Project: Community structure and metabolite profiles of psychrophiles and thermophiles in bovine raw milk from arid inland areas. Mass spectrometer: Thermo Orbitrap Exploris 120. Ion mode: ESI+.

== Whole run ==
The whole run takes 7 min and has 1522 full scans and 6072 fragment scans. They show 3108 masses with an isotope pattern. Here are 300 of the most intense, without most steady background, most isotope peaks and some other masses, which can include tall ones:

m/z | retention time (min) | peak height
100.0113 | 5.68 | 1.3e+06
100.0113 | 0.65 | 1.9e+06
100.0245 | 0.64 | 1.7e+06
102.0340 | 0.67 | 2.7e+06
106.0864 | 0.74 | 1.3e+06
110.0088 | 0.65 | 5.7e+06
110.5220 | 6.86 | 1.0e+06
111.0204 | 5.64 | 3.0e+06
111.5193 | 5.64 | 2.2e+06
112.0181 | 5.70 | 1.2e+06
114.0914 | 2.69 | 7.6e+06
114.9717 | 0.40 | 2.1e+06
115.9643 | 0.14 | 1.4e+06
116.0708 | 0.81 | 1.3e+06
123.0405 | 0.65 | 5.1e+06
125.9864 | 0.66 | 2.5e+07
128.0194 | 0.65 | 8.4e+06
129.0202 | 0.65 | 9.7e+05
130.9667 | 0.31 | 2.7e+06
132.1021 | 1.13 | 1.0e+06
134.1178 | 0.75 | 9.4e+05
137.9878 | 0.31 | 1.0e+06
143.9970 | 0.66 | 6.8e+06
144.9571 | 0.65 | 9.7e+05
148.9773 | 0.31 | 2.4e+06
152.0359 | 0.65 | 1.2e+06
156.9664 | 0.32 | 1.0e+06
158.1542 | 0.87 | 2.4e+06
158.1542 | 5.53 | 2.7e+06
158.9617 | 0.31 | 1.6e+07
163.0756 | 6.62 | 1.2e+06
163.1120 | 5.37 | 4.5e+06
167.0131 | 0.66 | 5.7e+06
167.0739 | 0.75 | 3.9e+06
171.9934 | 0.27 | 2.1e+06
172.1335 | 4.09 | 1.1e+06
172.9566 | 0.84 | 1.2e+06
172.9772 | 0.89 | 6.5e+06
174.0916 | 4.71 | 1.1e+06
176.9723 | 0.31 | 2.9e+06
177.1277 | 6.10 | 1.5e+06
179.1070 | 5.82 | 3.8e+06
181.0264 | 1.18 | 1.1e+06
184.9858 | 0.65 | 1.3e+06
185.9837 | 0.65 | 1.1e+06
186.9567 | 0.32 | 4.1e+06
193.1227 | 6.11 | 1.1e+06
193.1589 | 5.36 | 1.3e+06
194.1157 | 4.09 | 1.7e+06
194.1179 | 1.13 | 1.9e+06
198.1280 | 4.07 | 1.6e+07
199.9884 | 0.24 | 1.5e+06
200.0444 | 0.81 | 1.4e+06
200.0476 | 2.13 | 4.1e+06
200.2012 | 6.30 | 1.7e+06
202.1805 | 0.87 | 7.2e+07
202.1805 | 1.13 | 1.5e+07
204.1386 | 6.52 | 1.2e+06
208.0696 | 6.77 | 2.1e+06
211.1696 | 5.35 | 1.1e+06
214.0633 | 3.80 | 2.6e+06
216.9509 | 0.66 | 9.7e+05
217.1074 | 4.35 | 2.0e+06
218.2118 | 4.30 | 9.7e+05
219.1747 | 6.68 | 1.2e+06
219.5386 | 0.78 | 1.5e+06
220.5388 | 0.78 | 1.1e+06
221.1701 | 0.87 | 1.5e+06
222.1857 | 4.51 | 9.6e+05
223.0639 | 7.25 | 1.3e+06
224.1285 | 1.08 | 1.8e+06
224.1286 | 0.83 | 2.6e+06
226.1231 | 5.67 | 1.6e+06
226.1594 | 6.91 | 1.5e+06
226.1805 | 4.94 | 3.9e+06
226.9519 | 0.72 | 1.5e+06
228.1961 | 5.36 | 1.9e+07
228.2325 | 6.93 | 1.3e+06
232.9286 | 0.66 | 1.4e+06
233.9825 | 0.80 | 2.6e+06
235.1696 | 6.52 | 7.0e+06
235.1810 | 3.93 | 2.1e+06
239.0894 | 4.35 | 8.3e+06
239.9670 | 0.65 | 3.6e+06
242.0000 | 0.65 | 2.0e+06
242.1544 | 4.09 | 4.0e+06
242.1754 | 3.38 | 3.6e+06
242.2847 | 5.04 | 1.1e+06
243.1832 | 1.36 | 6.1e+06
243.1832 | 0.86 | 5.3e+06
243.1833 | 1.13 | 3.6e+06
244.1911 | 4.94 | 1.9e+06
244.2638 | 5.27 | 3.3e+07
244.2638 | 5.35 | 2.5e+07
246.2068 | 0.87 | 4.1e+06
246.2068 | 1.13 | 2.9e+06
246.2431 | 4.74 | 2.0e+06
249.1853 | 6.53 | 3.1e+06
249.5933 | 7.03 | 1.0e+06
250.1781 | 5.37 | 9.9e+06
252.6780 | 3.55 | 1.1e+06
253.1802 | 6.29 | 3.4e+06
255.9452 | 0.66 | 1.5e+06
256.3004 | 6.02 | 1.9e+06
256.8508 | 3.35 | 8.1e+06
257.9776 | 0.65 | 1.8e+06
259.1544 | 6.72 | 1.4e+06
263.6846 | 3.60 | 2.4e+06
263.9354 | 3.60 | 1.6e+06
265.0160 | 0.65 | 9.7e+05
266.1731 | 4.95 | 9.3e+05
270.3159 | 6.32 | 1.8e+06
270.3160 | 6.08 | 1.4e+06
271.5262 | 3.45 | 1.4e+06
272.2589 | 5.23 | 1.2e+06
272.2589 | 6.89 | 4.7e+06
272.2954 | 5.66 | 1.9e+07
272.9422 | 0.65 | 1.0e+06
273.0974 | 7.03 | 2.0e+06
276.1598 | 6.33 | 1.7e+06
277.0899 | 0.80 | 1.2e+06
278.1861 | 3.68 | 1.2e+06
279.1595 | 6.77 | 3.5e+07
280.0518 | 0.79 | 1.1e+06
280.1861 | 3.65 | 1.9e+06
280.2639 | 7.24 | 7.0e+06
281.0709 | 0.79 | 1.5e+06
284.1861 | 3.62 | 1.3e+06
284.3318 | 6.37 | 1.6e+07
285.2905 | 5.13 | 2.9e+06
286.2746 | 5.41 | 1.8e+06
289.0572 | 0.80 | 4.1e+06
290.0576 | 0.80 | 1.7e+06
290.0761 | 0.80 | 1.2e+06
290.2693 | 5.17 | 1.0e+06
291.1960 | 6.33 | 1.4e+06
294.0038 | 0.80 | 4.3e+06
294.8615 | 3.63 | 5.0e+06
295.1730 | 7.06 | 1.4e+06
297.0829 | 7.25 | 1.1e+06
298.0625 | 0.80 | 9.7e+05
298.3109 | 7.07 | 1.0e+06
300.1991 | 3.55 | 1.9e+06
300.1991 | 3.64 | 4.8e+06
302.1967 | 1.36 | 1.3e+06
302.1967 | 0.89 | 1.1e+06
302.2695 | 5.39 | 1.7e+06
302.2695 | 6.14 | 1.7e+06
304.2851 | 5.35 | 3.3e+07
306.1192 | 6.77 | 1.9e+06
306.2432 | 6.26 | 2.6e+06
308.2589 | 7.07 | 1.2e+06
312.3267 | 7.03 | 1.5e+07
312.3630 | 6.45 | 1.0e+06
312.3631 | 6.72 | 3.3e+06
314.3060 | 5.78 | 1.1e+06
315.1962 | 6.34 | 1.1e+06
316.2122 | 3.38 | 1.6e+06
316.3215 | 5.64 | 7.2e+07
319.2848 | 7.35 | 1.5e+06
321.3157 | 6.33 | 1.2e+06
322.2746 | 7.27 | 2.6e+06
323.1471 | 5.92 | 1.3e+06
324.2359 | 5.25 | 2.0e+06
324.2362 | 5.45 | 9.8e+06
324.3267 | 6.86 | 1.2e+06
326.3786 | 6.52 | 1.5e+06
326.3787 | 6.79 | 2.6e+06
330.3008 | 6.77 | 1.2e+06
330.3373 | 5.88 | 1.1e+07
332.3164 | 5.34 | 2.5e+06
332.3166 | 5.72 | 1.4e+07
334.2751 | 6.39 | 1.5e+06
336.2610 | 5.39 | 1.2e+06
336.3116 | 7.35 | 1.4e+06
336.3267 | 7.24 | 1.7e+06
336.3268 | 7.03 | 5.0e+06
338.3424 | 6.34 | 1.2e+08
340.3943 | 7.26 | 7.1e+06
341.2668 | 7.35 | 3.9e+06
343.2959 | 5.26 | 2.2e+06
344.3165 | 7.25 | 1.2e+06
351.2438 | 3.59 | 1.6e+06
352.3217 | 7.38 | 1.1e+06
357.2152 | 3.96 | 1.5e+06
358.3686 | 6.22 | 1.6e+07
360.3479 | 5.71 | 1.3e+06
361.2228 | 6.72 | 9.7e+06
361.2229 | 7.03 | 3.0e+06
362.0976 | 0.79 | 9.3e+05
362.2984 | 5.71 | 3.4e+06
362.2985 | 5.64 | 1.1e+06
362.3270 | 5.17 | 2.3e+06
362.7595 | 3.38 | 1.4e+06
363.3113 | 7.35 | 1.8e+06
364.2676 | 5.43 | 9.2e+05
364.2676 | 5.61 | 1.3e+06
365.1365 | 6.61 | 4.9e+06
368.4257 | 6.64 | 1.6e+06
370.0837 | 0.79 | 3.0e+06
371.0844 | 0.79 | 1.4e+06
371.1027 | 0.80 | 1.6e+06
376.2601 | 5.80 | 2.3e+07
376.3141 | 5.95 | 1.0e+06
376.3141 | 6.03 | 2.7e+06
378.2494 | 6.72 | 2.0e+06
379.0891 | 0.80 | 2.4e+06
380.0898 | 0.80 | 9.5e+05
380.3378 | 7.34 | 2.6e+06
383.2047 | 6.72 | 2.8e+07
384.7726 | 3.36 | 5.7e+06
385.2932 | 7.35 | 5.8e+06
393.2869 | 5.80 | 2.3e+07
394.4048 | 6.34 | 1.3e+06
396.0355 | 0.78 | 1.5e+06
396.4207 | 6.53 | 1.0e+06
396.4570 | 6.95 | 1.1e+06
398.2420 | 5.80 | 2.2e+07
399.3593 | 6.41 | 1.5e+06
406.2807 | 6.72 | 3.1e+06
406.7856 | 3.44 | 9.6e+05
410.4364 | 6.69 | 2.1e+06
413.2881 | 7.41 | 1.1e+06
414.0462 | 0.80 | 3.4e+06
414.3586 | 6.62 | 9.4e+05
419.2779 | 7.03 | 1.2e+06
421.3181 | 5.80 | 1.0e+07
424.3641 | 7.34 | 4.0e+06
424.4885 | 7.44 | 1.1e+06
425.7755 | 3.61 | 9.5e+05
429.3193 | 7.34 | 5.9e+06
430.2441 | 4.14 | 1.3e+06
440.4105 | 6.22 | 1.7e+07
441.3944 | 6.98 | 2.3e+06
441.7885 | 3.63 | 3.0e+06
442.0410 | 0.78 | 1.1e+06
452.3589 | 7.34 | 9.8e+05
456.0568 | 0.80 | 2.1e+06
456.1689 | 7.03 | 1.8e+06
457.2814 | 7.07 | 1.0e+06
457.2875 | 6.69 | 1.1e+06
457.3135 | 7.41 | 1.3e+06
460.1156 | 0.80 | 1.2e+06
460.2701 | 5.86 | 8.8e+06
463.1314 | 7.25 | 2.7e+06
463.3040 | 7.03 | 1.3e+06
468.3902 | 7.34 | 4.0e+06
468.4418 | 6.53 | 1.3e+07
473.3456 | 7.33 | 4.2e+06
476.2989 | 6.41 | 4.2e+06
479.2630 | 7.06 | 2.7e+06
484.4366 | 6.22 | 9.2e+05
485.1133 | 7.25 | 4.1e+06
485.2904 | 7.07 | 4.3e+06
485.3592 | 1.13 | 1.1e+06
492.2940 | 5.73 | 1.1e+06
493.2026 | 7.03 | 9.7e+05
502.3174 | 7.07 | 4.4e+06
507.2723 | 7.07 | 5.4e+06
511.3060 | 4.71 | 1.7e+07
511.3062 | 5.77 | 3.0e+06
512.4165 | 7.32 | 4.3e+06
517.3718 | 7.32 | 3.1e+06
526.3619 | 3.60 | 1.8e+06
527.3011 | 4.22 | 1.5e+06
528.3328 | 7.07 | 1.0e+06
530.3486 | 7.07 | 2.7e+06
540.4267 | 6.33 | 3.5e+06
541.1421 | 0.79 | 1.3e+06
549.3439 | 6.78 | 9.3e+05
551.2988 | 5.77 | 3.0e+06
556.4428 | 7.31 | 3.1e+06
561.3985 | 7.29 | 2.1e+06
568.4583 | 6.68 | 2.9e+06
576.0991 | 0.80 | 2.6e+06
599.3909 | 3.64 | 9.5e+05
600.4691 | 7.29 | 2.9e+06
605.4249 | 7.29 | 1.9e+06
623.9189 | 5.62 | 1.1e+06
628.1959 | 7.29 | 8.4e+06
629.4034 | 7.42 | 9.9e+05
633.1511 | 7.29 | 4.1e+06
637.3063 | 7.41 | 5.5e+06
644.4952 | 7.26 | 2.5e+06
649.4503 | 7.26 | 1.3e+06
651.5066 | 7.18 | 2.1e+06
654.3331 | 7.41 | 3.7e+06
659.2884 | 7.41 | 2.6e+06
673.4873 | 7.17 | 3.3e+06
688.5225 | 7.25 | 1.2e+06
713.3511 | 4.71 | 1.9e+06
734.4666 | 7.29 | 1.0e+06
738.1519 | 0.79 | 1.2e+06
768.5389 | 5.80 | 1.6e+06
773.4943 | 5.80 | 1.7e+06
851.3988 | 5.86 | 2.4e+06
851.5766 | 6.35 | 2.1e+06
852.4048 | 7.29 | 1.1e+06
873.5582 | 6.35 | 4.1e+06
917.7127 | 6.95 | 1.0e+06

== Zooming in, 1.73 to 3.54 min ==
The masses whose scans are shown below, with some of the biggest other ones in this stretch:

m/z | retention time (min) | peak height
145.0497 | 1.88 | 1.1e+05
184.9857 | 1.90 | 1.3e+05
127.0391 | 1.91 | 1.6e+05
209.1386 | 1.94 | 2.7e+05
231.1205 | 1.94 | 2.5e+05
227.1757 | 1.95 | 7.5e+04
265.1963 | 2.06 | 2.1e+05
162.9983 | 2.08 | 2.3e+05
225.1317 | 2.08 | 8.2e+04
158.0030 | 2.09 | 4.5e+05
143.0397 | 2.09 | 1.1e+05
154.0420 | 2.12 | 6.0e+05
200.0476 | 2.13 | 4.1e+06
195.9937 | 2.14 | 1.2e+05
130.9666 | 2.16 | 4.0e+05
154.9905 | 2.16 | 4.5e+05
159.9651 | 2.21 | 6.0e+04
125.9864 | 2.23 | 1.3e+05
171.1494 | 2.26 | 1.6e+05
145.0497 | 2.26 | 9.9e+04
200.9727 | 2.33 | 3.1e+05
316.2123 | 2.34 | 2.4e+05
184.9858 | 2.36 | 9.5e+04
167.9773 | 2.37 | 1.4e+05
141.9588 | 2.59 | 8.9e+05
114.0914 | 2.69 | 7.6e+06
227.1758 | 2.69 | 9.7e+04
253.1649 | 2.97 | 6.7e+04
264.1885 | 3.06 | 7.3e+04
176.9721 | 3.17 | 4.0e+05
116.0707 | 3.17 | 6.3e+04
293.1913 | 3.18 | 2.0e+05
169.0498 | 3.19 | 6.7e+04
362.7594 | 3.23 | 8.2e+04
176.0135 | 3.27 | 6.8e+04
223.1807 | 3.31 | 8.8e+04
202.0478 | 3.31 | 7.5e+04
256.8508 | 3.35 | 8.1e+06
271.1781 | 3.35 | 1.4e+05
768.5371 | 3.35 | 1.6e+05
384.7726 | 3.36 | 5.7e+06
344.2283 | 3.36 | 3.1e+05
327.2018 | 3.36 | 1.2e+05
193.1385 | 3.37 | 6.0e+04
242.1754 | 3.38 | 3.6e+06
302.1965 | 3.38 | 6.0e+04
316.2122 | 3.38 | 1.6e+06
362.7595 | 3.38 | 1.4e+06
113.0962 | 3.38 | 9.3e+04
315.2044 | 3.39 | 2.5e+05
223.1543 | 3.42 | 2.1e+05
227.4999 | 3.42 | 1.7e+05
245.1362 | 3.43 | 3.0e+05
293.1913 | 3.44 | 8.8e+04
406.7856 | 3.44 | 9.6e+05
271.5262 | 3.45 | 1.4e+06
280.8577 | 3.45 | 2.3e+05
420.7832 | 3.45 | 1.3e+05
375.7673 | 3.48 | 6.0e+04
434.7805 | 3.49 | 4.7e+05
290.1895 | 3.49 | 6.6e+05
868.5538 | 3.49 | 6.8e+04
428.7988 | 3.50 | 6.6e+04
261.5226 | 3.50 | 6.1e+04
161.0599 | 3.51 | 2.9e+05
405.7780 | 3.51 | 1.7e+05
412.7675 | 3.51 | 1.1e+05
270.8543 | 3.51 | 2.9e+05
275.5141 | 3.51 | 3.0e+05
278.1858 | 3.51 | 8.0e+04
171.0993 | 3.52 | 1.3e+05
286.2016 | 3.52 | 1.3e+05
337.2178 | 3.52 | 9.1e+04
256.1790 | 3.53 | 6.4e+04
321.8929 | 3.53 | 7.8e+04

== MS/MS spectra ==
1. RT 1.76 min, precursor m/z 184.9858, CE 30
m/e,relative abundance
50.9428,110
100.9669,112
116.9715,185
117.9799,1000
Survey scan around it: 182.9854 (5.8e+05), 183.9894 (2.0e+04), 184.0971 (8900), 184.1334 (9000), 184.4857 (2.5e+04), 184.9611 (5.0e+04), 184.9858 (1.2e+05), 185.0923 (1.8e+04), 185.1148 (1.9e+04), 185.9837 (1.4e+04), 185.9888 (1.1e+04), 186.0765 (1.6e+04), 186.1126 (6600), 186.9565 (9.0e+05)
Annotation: Likely inorganic or metal-containing ion. (p = 0.65) The spectrum may be mixed.

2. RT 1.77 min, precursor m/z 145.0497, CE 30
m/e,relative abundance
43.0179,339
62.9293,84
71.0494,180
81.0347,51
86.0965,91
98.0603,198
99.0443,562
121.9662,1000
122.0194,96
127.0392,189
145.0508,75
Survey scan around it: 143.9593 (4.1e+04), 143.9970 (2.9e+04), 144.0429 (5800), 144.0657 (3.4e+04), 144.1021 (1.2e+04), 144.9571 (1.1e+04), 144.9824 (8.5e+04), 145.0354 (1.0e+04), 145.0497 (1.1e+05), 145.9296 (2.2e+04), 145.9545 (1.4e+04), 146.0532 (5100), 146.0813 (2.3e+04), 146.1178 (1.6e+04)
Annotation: The ion is C6H9O4+. (p = 0.99).
Peaks: 145.0508 C6H9O4+ precursor | 127.0392 C6H7O3+ loss of H2O | 99.0443 C5H7O2+ loss of CH2O2 | 71.0494 C4H7O+ loss of C2H2O3 | 43.0179 C2H3O+

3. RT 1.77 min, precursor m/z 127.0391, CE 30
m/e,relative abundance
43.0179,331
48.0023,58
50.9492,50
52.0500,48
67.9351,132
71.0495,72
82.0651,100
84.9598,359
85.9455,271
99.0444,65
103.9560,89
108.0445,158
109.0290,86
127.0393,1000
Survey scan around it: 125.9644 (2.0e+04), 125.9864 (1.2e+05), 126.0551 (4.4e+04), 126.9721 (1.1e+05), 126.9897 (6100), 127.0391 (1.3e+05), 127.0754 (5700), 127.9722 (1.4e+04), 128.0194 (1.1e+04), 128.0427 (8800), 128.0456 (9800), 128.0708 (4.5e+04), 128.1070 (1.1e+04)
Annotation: The ion is C6H7O3+. The spectrum may be mixed.

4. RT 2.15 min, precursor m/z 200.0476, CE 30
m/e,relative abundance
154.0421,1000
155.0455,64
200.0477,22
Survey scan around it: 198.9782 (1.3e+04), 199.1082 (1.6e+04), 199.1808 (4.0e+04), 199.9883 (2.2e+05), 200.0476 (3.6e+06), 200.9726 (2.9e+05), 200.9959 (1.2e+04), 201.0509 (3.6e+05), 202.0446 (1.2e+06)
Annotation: Ion C9H11ClNO2+, likely [M+H]+ of C9H10ClNO2; structure open. (p = 0.99). Likely class: Carboxylic acids and derivatives.
Structure candidates for C9H10ClNO2 [M+H]+, most likely first: Fenclonine, NC(Cc1ccc(Cl)cc1)C(=O)O, p=25% | 3-chloro-phenylalanine, NC(Cc1cccc(Cl)c1)C(=O)O, p=13% | 2-Chloro-phenylalanine, NC(Cc1ccccc1Cl)C(=O)O, p=8% | something else, p=54%
Peaks: 200.0477 C9H11ClNO2+ precursor | 154.0421 C8H9ClN+ loss of CH2O2

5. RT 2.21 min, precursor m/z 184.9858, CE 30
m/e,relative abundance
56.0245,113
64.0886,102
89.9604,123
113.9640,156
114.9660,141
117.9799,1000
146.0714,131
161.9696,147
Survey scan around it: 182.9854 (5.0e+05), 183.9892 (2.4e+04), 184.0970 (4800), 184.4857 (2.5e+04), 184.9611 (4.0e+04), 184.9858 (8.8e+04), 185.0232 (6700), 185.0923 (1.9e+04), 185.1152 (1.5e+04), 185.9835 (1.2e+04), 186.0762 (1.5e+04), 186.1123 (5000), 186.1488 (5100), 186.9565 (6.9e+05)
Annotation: Likely inorganic or metal-containing ion. (p = 0.65) The spectrum may be mixed.

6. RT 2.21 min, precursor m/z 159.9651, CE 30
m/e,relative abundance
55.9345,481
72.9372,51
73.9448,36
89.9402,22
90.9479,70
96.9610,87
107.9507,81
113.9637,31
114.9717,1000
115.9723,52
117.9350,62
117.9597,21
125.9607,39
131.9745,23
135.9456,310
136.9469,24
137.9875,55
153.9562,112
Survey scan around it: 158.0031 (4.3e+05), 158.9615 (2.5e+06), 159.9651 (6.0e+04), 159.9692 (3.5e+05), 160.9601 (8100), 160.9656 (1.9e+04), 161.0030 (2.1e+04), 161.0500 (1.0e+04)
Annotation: Likely inorganic or metal-containing ion. (p = 0.80) The spectrum may be mixed.

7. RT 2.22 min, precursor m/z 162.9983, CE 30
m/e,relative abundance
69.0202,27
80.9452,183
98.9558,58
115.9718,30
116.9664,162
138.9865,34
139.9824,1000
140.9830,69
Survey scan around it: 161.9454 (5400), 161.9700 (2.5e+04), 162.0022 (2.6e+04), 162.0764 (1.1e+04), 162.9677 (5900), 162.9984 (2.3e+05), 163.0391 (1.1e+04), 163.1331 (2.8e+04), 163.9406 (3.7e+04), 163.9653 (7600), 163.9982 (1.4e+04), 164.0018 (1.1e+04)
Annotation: Likely inorganic or metal-containing ion. (p = 0.80)

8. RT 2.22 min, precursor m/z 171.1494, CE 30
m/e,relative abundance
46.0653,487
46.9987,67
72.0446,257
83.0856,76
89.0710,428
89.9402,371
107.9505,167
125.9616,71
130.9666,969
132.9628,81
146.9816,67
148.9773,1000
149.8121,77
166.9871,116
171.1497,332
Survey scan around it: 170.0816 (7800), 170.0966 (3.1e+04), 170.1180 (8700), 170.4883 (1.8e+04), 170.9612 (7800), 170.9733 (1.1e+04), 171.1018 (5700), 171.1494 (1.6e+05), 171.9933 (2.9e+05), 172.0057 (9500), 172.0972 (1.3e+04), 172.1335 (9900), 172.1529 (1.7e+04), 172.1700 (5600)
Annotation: Tentative composition C9H19N2O+. Much of the strong signal is not assigned to this ion.

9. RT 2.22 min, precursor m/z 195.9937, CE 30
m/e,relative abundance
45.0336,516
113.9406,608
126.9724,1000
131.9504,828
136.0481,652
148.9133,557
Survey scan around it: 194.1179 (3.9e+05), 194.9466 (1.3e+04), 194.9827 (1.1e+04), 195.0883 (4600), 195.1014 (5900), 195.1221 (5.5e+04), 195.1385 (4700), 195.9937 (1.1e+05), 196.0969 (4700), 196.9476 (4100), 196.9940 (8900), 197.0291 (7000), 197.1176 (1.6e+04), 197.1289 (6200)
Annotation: Likely inorganic or metal-containing ion. A better scan would help confirm this. (p = 0.78)

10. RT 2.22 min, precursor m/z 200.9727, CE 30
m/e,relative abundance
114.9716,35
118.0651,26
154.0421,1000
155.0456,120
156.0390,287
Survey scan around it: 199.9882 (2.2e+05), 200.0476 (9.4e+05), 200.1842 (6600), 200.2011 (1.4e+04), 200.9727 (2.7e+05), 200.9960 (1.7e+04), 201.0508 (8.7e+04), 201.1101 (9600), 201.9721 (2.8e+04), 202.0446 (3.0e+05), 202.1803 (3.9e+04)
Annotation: Likely inorganic or metal-containing ion. A better scan would help confirm this. (p = 0.78)

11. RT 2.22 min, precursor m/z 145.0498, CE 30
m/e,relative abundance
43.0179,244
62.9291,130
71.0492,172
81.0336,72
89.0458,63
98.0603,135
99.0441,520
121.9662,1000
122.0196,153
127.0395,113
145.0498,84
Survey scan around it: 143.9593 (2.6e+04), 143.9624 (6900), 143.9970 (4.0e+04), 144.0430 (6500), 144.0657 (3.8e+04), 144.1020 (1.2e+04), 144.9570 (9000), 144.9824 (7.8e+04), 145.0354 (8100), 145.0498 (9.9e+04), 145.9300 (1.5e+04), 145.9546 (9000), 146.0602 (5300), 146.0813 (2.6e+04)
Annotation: The ion is C6H9O4+. Much of the strong signal is not assigned to this ion.

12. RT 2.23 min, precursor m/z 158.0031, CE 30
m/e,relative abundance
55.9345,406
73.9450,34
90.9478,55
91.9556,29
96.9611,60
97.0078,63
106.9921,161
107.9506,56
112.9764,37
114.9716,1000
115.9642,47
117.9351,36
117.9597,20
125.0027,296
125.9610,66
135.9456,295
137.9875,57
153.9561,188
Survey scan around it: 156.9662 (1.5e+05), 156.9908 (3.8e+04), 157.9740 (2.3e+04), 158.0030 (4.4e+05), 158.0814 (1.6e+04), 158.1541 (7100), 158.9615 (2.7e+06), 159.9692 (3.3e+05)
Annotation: Likely inorganic or metal-containing ion. (p = 0.80)

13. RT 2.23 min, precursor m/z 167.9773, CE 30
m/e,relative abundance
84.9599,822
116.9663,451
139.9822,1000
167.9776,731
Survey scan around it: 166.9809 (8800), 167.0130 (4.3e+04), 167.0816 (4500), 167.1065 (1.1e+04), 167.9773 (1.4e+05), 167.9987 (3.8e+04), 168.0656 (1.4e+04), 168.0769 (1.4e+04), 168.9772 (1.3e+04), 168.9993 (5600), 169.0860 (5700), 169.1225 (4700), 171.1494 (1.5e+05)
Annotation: Likely inorganic or metal-containing ion. (p = 0.80)

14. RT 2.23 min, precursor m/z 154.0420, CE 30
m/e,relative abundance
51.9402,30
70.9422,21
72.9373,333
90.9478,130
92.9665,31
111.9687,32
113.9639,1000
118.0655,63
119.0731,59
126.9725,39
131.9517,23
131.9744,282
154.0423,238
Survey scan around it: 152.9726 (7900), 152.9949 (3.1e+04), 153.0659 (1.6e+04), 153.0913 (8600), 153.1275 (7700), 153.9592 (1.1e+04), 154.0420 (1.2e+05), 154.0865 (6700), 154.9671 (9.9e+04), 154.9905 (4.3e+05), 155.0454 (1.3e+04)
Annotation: Appears at about the same time as scan 4, which has this ion among its fragments, so it may be a piece broken off in the ion source. Going by this scan only: The ion is C8H9ClN+. A better scan would help confirm this. Much of the strong signal is not assigned to this ion.

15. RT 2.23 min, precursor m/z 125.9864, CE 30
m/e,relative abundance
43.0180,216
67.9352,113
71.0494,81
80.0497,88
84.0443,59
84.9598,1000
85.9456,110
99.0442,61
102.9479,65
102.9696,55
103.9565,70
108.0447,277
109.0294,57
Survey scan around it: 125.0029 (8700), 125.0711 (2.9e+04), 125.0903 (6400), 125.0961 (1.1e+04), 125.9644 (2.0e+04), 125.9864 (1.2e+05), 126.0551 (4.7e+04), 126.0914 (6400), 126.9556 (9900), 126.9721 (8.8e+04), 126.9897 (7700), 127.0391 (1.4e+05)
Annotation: Likely inorganic or metal-containing ion. (p = 0.80)

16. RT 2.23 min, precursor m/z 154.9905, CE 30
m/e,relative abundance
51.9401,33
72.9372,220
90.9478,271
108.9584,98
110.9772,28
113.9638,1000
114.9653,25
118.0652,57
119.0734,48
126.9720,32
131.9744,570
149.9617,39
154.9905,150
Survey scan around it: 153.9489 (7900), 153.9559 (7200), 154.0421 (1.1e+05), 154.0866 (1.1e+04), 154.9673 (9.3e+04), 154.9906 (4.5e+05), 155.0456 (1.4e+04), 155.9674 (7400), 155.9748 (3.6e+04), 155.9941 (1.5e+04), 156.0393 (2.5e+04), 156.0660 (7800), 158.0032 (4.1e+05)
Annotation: Likely inorganic or metal-containing ion. (p = 0.80)

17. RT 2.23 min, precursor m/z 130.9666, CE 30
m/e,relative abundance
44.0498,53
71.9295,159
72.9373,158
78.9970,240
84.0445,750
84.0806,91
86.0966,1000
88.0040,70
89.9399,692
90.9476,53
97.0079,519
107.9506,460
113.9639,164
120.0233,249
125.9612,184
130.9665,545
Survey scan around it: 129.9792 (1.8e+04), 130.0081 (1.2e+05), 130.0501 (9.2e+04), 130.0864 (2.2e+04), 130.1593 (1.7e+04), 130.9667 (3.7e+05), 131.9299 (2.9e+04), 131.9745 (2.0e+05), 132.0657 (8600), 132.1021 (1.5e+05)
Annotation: Unassigned.

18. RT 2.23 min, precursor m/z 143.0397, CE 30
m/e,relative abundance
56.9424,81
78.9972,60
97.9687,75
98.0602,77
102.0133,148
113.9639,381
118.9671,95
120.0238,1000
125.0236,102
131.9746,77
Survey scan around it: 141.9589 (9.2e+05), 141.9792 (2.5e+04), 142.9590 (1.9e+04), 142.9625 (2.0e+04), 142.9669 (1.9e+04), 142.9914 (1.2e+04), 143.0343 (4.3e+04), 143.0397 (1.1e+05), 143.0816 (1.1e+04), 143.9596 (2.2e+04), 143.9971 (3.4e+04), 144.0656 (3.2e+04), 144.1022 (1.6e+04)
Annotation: By mass alone: 98.0602 C5H8NO+. The spectrum may be mixed.

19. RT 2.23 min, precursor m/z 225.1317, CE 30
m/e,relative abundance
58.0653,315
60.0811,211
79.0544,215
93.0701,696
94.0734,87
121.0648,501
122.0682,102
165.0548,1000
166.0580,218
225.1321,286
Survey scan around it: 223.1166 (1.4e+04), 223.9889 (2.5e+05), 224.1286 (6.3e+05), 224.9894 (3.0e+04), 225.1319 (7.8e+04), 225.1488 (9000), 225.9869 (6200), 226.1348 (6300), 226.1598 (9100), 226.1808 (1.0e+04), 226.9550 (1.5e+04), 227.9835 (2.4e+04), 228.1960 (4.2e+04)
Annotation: The ion is C12H18NO3+. The selected precursor is its M+1 isotope peak. (p = 0.98)

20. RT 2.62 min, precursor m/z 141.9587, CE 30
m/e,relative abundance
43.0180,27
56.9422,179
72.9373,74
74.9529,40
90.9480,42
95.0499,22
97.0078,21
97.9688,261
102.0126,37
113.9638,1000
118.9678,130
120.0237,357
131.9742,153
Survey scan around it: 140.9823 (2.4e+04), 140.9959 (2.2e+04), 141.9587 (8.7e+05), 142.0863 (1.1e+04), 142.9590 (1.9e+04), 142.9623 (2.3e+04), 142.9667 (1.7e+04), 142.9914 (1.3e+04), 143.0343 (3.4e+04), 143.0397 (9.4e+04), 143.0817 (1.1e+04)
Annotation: Likely inorganic or metal-containing ion. (p = 0.80)

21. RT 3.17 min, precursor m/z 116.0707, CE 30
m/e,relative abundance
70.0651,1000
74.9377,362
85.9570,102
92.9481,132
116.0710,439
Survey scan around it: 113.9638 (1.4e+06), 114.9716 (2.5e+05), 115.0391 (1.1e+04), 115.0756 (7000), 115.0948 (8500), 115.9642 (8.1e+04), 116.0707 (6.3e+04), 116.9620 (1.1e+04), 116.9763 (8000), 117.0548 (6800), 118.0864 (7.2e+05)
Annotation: [M+H]+ of C5H9NO2; probably Proline, O=C(O)C1CCCN1 or a near isomer. (p = 0.80) Likely class: Carboxylic acids and derivatives. The spectrum may be mixed.
Structure candidates for C5H9NO2 [M+H]+, most likely first: Proline, O=C(O)C1CCCN1, p=44% | something else, p=56%
Peaks: 116.0710 C5H10NO2+ precursor | 70.0651 C4H8N+ loss of CH2O2

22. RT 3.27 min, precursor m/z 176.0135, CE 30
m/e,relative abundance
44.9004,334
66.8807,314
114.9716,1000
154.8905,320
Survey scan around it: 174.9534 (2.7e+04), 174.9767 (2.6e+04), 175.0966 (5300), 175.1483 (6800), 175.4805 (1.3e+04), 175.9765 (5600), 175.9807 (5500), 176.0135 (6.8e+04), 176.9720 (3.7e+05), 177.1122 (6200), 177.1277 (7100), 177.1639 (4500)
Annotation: Likely inorganic or metal-containing ion. (p = 0.65)

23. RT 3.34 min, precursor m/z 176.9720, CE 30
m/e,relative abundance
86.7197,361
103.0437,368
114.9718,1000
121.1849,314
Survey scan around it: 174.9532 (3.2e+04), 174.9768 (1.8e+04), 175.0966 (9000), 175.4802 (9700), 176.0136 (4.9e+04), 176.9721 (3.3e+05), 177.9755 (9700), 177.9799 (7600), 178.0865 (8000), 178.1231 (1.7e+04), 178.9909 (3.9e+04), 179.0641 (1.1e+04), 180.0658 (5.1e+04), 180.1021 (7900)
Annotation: Likely inorganic or metal-containing ion. A better scan would help confirm this. (p = 0.78)

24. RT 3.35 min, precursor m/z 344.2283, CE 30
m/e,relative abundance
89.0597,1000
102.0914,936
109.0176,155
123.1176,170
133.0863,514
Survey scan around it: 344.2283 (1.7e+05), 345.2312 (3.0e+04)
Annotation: The ion is C14H34NO8+. (p = 0.98).
Peaks: 133.0863 C6H13O3+ | 123.1176 C9H15+ | 89.0597 C4H9O2+

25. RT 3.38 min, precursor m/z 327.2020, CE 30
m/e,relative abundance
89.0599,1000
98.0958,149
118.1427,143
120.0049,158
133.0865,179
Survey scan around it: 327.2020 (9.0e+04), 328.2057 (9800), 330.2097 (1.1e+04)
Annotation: C14H30O8, seen as [M+H]+; assigned to heptaethylene glycol, OCCOCCOCCOCCOCCOCCOCCO. (p = 0.98).
Structure candidates for C14H30O8 [M+H]+, most likely first: heptaethylene glycol, OCCOCCOCCOCCOCCOCCOCCO, p=98% | something else, p=2%
Peaks: 133.0865 C6H13O3+ (piece *CCOCCOCCO) | 89.0599 C4H9O2+ (piece *CCOCCO)

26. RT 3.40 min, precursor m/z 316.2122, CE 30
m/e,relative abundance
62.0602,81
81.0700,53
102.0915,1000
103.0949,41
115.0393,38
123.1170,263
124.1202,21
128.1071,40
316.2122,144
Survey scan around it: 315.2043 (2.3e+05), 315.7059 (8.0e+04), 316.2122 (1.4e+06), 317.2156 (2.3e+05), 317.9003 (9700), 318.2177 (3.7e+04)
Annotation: Ion C16H30NO5+, likely [M+H]+ of C16H29NO5; structure open. (p = 0.91).
Structure candidates for C16H29NO5 [M+H]+, most likely first: COC(=O)CCC(=O)OCCN1C(C)(C)CC(O)CC1(C)C, p=11% | CC1(C)CC(OC(=O)CCCC(=O)O)CC(C)(C)N1CCO (in silico), p=3% | COC(=O)CCC(=O)OC1CC(C)(C)N(CCO)C(C)(C)C1 (in silico), p=3% | something else, p=83%
Peaks: 316.2122 C16H30NO5+ precursor | 128.1071 C7H14NO+ | 123.1170 C9H15+ | 102.0915 C5H12NO+ | 81.0700 C6H9+ | 62.0602 C2H8NO+

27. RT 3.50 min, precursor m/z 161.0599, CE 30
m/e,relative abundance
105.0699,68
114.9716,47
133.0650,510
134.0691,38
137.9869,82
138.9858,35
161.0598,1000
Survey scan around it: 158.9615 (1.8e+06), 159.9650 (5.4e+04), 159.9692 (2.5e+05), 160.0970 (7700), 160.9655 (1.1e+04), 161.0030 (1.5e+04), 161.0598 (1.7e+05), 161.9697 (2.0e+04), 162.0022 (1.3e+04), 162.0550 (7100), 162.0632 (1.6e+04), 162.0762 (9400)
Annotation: The ion is C10H9O2+. (p = 1.00).
Peaks: 161.0598 C10H9O2+ precursor | 133.0650 C9H9O+ loss of CO | 105.0699 C8H9+ loss of C2O2

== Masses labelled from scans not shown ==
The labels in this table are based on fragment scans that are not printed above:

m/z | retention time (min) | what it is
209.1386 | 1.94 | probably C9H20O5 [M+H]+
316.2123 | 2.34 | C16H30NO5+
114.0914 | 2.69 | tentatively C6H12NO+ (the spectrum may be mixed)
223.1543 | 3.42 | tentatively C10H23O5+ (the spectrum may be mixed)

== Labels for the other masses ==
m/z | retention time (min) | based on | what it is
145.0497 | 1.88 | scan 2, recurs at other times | C6H9O4+ (perhaps background, or a peak's tail)
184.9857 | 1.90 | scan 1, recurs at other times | probably an inorganic or metal-containing ion (perhaps background, or a peak's tail)
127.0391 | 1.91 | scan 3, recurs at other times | probably C6H7O3+ (the spectrum may be mixed) (perhaps background, or a peak's tail)
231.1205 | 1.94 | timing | probably [M+Na]+ of the molecule that gives 209.1386 (C9H20O5)
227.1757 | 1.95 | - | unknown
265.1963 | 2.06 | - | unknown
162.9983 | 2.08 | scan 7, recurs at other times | probably an inorganic or metal-containing ion (perhaps background, or a peak's tail)
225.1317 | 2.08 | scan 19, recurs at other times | perhaps an isotope peak of C12H18NO3+ (perhaps background, or a peak's tail)
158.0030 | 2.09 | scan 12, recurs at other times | probably an inorganic or metal-containing ion (perhaps background, or a peak's tail)
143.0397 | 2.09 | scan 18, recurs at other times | unknown (perhaps background, or a peak's tail)
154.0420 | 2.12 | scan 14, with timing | C8H9ClN+, probably an in-source fragment of the molecule that gives 200.0476 (C9H10ClNO2)
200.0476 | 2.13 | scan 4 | probably C9H10ClNO2 [M+H]+
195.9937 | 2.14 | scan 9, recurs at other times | probably an inorganic or metal-containing ion (perhaps background, or a peak's tail)
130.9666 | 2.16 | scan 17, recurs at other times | unknown (perhaps background, or a peak's tail)
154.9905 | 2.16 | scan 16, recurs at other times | probably an inorganic or metal-containing ion (perhaps background, or a peak's tail)
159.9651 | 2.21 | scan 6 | probably an inorganic or metal-containing ion
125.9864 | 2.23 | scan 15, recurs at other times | probably an inorganic or metal-containing ion (perhaps background, or a peak's tail)
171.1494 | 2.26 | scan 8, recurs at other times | tentatively C9H19N2O+ (the spectrum may be mixed) (perhaps background, or a peak's tail)
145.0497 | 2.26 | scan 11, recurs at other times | probably C6H9O4+ (the spectrum may be mixed) (perhaps background, or a peak's tail)
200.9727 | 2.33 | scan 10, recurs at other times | probably an inorganic or metal-containing ion (perhaps background, or a peak's tail)
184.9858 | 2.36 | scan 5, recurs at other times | probably an inorganic or metal-containing ion (perhaps background, or a peak's tail)
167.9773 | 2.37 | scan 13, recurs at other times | probably an inorganic or metal-containing ion (perhaps background, or a peak's tail)
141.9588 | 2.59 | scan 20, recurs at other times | probably an inorganic or metal-containing ion (perhaps background, or a peak's tail)
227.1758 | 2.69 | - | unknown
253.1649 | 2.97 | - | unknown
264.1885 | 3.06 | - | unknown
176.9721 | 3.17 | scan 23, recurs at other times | probably an inorganic or metal-containing ion (perhaps background, or a peak's tail)
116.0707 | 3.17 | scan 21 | likely Proline or an isomer, C5H9NO2 [M+H]+ (the spectrum may be mixed)
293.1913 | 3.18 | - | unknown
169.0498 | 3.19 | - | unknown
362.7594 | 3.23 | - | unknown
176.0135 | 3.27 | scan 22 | probably an inorganic or metal-containing ion
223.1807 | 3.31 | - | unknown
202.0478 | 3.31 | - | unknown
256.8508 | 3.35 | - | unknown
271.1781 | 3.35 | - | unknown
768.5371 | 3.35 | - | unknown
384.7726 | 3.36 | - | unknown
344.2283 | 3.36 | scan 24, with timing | probably [M+NH4]+ of the molecule that gives 327.2018 (heptaethylene glycol), usually a lab contaminant
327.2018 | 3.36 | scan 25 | heptaethylene glycol, C14H30O8 [M+H]+, usually a lab contaminant
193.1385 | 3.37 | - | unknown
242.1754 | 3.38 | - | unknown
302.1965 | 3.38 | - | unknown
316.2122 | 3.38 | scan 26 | probably C16H29NO5 [M+H]+
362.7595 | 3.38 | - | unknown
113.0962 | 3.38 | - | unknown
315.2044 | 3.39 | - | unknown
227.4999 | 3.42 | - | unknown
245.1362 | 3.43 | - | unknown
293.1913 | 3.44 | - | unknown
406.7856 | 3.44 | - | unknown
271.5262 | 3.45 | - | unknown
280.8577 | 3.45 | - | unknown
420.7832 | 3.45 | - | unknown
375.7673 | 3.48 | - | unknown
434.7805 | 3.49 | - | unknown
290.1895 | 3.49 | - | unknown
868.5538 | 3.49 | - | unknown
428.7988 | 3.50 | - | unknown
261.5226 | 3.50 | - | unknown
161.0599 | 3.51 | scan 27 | C10H9O2+
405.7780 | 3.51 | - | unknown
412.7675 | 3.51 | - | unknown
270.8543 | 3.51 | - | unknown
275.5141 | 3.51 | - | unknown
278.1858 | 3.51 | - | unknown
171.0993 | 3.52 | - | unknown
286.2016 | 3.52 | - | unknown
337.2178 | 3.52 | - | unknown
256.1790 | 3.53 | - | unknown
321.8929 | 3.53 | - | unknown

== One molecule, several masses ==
- At 1.94 min, 2 masses probably come from one molecule, C9H20O5: 209.1386 [M+H]+ and 231.1205 [M+Na]+.
- At 2.13 min, 2 masses probably come from one molecule, C9H10ClNO2: 200.0476 [M+H]+ and 154.0420 fragment.
- At 3.36 min, 2 masses probably come from one molecule, heptaethylene glycol (C14H30O8), usually a lab contaminant: 327.2018 [M+H]+ and 344.2283 [M+NH4]+.